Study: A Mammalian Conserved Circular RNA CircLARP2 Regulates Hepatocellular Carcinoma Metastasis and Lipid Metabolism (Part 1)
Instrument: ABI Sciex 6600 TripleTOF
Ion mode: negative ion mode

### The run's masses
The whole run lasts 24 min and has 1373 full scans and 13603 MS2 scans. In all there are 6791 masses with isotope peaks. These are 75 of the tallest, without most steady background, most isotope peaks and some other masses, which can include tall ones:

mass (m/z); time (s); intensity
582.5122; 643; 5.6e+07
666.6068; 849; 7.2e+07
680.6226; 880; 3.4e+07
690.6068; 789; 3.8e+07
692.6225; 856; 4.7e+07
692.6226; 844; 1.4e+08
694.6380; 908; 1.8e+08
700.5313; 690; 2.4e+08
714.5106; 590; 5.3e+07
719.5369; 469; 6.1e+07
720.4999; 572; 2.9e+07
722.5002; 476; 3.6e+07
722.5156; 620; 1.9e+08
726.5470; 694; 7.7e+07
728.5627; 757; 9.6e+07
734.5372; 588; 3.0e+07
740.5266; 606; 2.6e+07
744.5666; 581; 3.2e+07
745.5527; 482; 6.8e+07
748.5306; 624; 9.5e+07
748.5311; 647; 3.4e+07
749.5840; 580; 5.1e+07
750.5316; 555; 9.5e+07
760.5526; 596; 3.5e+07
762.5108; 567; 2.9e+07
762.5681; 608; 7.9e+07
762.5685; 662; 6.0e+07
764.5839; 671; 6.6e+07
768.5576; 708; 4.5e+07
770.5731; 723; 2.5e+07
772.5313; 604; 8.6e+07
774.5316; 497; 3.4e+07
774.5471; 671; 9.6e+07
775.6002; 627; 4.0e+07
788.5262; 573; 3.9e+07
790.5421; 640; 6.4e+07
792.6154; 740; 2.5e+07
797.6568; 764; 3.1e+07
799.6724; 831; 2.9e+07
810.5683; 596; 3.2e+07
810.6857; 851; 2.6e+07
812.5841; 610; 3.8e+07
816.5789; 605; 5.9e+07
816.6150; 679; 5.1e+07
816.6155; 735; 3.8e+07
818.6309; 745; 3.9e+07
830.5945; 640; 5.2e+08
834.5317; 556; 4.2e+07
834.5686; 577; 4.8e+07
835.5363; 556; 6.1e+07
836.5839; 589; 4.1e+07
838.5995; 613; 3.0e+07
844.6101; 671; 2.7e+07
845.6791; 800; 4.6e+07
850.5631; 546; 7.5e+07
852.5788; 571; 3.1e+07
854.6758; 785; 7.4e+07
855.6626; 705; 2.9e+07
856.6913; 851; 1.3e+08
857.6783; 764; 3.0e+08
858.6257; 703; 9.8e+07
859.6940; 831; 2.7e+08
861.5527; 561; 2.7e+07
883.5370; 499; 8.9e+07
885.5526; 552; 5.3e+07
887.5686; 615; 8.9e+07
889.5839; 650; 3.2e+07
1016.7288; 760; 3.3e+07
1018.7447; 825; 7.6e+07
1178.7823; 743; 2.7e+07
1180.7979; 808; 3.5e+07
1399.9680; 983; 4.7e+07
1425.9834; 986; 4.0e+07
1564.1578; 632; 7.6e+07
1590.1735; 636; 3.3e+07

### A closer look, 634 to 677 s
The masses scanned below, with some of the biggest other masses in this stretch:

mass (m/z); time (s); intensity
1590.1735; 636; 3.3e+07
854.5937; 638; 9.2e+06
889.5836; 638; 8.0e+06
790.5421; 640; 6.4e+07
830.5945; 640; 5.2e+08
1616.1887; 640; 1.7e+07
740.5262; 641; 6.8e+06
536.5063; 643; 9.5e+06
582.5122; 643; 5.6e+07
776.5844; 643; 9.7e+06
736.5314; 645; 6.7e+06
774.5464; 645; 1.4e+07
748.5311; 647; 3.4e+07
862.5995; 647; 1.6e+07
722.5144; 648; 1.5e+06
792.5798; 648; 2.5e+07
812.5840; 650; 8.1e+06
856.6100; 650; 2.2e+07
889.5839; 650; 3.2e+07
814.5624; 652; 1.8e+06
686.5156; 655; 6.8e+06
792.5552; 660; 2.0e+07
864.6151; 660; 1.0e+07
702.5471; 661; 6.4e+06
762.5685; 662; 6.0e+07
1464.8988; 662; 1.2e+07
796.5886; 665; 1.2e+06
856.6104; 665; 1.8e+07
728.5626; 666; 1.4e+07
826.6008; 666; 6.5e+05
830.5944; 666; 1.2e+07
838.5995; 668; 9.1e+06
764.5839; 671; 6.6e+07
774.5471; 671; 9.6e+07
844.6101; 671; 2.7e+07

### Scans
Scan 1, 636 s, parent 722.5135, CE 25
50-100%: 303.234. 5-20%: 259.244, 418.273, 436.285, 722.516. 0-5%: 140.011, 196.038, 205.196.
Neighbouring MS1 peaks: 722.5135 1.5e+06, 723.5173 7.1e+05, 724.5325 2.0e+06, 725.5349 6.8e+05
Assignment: The ion is C41H73NO7P-. Class: Glycerophospholipids.
Annotated peaks: 259.244 C19H31-; 303.234 C20H31O2-; 418.273 C21H41NO5P-; 436.285 C21H43NO6P-; 722.516 C41H73NO7P- precursor

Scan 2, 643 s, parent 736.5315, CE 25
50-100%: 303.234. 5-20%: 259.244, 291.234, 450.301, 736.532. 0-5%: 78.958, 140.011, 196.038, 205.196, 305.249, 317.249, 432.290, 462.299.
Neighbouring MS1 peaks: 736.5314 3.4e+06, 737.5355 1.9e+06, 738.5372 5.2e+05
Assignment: Tentative composition C42H75NO7P-.
Annotated peaks: 259.244 C19H31-; 291.234 C19H31O2-; 303.234 C20H31O2-; 432.290 C22H43NO5P-; 450.301 C22H45NO6P-; 736.532 C42H75NO7P- precursor

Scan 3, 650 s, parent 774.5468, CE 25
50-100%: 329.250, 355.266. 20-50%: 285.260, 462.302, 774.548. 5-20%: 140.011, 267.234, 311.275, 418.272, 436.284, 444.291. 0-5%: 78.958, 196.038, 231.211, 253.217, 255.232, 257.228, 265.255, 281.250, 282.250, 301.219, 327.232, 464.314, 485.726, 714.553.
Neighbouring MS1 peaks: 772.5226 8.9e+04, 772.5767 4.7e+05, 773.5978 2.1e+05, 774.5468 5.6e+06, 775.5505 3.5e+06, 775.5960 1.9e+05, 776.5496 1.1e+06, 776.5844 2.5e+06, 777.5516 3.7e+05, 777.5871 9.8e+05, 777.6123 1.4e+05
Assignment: Likely formula C45H78NO7P ([M-H]-, ion C45H77NO7P-). Class: Glycerophospholipids.
Annotated peaks: 196.038 C5H11NO5P-; 267.234 C17H31O2-; 285.260 C21H33-; 311.275 C23H35-; 329.250 C22H33O2-; 355.266 C24H35O2-; 436.284 C21H43NO6P-; 444.291 C23H43NO5P-; 462.302 C23H45NO6P-; 774.548 C45H77NO7P- precursor

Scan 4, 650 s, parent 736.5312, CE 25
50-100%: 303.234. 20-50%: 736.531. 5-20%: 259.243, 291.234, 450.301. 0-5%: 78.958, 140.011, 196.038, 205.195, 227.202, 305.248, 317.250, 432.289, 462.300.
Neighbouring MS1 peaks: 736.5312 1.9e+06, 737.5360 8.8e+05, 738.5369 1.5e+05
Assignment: Tentative composition C42H75NO7P-.
Annotated peaks: 259.243 C19H31-; 291.234 C19H31O2-; 303.234 C20H31O2-; 432.289 C22H43NO5P-; 450.301 C22H45NO6P-; 736.531 C42H75NO7P- precursor

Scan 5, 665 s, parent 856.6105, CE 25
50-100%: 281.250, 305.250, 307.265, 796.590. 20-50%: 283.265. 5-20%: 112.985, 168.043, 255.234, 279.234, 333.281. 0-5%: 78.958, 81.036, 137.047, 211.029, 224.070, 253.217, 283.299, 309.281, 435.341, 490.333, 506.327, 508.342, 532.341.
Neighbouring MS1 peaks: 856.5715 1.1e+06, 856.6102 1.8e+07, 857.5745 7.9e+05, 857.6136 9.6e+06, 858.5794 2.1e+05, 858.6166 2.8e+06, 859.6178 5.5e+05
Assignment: [M+HCOO]- of PC 38:3, C46H86NO8P (rule-based lipid annotation). Only the total of carbons and double bonds is known.
Annotated peaks: 168.043 C4H11NO4P-; 255.234 C16H31O2-; 279.234 C18H31O2-; 281.250 C18H33O2-; 283.265 C18H35O2-; 305.250 C20H33O2-; 307.265 C20H35O2-; 333.281 C22H37O2-; 796.590 C45H83NO8P- (C2H4O2 lost)

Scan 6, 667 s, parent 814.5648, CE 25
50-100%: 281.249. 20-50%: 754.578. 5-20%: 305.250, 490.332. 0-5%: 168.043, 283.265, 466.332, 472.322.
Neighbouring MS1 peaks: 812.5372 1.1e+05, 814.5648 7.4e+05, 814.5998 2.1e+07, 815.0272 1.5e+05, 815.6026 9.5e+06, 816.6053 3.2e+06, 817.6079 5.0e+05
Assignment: Tentative composition C44H81NO10P-. Class: Glycerophospholipids. The spectrum may be mixed.
Annotated peaks: 281.249 C18H33O2-; 305.250 C20H33O2-; 490.332 C25H49NO6P-

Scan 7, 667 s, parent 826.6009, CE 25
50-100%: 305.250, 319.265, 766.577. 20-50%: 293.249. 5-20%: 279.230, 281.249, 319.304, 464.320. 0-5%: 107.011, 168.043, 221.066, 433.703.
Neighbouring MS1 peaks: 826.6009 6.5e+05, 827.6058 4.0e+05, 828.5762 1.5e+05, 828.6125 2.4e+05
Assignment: The ion is C46H85NO9P-. Class: Glycerophospholipids.
Annotated peaks: 168.043 C4H11NO4P-; 281.249 C18H33O2-; 293.249 C19H33O2-; 305.250 C20H33O2-; 319.265 C21H35O2-; 766.577 C44H81NO7P- (C2H4O2 lost)

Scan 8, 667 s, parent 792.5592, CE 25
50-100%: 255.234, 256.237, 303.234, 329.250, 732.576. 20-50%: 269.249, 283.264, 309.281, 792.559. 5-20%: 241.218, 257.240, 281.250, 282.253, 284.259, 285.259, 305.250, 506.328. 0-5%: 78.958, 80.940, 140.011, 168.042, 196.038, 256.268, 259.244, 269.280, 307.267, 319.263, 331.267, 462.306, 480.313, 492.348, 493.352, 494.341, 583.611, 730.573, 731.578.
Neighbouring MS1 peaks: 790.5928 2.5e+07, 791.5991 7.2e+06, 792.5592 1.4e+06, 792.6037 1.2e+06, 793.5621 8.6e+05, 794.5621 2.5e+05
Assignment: Lipid: PE 40:5 (C45H80NO8P, [M-H]-). Only the total of carbons and double bonds is known.
Annotated peaks: 140.011 C2H7NO4P-; 196.038 C5H11NO5P-; 241.218 C15H29O2-; 255.234 C16H31O2-; 269.249 C17H33O2-; 281.250 C18H33O2-; 283.264 C18H35O2-; 285.259 C21H33-; 303.234 C20H31O2-; 305.250 C20H33O2-; 309.281 C20H37O2-; 329.250 C22H33O2-; 506.328 C25H49NO7P-; 792.559 C45H79NO8P- precursor

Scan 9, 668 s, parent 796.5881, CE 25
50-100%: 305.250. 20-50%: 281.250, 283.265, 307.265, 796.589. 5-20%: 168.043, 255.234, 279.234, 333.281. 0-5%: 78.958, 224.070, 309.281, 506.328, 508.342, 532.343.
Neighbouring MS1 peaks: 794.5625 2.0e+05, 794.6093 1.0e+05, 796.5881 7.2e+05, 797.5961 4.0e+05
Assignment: Comes out with scan 5, whose fragments include this mass, so it may be a piece broken off in the ion source. From this scan alone: Likely formula C45H84NO8P ([M-H]-, ion C45H83NO8P-). Class: Glycerophospholipids.
Structure candidates for C45H84NO8P [M-H]-, most likely first: CCCCCCCCC=CCC=CCC=CCCCC(=O)OC(COC(=O)CCCCCCCCCCCCCCCCC)COP(=O)(O)OCCN(C)C, p=22%; CCCCCCCCC=CCC=CCC=CCCCC(=O)OCC(COP(=O)(O)OCCN(C)C)OC(=O)CCCCCCCCCCCCCCCCC, p=6%; something else, p=72%
Annotated peaks: 168.043 C4H11NO4P-; 255.234 C16H31O2-; 279.234 C18H31O2-; 281.250 C18H33O2-; 283.265 C18H35O2-; 305.250 C20H33O2-; 307.265 C20H35O2-; 333.281 C22H37O2-; 508.342 C25H51NO7P-; 796.589 C45H83NO8P- precursor

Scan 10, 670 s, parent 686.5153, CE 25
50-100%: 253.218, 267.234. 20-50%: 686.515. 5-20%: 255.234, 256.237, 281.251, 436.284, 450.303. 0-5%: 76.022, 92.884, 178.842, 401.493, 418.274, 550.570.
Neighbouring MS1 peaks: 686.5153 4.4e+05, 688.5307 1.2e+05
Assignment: Likely formula C38H74NO7P ([M-H]-, ion C38H73NO7P-). Class: Glycerophospholipids.
Annotated peaks: 253.218 C16H29O2-; 255.234 C16H31O2-; 267.234 C17H31O2-; 418.274 C21H41NO5P-; 436.284 C21H43NO6P-; 686.515 C38H73NO7P- precursor

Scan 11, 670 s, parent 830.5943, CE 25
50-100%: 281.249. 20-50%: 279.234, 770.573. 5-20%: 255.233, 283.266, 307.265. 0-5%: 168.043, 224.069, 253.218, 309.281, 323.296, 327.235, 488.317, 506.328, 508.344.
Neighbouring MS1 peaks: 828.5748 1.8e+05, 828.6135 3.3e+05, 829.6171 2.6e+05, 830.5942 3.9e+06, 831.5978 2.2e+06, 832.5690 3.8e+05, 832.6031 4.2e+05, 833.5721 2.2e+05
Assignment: PC 18:1_18:1, C44H84NO8P, [M+HCOO]-; phosphatidylcholine by its class-specific fragments.
Annotated peaks: 255.233 C16H31O2-; 279.234 C18H31O2-; 281.249 C18H33O2-; 283.266 C18H35O2-; 307.265 C20H35O2-; 770.573 C43H81NO8P- (C2H4O2 lost)

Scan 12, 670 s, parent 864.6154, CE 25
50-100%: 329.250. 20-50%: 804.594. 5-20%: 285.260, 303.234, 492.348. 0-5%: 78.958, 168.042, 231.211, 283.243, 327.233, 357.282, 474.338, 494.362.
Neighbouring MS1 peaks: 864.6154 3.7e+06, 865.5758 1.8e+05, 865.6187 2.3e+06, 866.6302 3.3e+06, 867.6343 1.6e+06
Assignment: Likely formula C48H86NO7P ([M+HCOO]-, ion C49H87NO9P-). Class: Glycerophospholipids.
Annotated peaks: 285.260 C21H33-; 303.234 C20H31O2-; 327.233 C22H31O2-; 329.250 C22H33O2-; 492.348 C25H51NO6P-; 804.594 C47H83NO7P- (C2H4O2 lost)

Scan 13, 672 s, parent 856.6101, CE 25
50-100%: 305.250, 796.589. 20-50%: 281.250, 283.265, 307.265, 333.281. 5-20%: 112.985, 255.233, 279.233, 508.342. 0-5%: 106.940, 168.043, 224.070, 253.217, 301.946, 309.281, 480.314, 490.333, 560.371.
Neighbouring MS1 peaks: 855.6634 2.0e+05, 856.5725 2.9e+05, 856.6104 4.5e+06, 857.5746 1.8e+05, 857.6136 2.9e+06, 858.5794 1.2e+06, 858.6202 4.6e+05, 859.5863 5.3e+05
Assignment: Fragments are those of a phosphatidylcholine. Mass fits PC 38:3, C46H86NO8P, as [M+HCOO]-. Only the total of carbons and double bonds is known.
Annotated peaks: 255.233 C16H31O2-; 279.233 C18H31O2-; 281.250 C18H33O2-; 283.265 C18H35O2-; 305.250 C20H33O2-; 307.265 C20H35O2-; 309.281 C20H37O2-; 333.281 C22H37O2-; 508.342 C25H51NO7P-; 796.589 C45H83NO8P- (C2H4O2 lost)

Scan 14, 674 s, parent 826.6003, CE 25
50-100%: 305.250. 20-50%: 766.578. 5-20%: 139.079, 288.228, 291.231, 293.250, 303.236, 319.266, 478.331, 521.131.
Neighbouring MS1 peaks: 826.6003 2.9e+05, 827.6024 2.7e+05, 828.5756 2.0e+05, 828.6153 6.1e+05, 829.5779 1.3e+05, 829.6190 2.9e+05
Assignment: Likely formula C45H84NO7P ([M+HCOO]-, ion C46H85NO9P-). Class: Glycerophospholipids.
Annotated peaks: 293.250 C19H33O2-; 305.250 C20H33O2-; 478.331 C24H49NO6P-; 766.578 C44H81NO7P- (C2H4O2 lost)

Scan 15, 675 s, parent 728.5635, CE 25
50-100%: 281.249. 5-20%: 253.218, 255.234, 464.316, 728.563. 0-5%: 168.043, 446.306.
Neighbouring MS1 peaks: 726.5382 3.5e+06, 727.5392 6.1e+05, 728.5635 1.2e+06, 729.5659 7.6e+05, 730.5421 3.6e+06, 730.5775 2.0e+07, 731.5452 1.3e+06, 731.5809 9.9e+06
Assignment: Likely formula C41H80NO7P ([M-H]-, ion C41H79NO7P-). Class: Glycerophospholipids.
Annotated peaks: 253.218 C16H29O2-; 255.234 C16H31O2-; 281.249 C18H33O2-; 464.316 C23H47NO6P-; 728.563 C41H79NO7P- precursor

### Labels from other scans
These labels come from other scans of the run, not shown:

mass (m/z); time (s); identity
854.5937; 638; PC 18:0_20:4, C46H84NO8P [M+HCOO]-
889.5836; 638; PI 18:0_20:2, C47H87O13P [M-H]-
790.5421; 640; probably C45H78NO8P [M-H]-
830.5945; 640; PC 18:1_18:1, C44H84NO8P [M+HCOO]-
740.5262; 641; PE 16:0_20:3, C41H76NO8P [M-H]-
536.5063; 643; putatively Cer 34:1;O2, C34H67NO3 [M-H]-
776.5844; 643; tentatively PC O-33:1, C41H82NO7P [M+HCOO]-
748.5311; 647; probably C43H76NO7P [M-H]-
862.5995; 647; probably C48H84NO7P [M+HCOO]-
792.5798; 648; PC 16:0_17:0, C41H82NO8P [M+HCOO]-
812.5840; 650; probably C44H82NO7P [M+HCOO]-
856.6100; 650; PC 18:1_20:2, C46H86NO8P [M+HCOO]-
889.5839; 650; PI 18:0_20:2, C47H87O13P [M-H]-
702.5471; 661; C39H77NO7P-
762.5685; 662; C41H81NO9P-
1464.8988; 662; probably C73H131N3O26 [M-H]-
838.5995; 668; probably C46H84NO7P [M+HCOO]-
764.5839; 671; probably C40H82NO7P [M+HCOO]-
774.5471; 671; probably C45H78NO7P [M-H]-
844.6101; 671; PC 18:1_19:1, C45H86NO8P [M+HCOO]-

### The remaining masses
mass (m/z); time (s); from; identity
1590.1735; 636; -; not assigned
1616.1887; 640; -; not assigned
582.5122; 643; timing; probably [M+HCOO]- of the molecule that gives 536.5063 (putatively Cer 34:1;O2)
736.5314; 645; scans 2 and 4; tentatively C42H75NO7P-
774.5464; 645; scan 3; probably C45H78NO7P [M-H]-
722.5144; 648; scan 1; C41H73NO7P-
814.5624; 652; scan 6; tentatively C44H81NO10P- (the spectrum may be mixed)
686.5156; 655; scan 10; probably C38H74NO7P [M-H]-
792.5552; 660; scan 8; PE 40:5, C45H80NO8P [M-H]-
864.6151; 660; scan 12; probably C48H86NO7P [M+HCOO]-
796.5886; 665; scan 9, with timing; C45H83NO8P-, probably an in-source fragment of the molecule that gives 856.6104 (PC 38:3)
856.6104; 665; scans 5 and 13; PC 38:3, C46H86NO8P [M+HCOO]-
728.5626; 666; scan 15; probably C41H80NO7P [M-H]-
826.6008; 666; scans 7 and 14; probably C45H84NO7P [M+HCOO]-
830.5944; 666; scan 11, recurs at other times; PC 18:1_18:1, C44H84NO8P [M+HCOO]- (perhaps background, or a peak's tail)

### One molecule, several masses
- At 643 s, 2 masses probably come from one molecule, putatively Cer 34:1;O2 (C34H67NO3): 536.5063 [M-H]- and 582.5122 [M+HCOO]-.
- At 665 s, 2 masses probably come from one molecule, PC 38:3 (C46H86NO8P): 856.6104 [M+HCOO]- and 796.5886 fragment.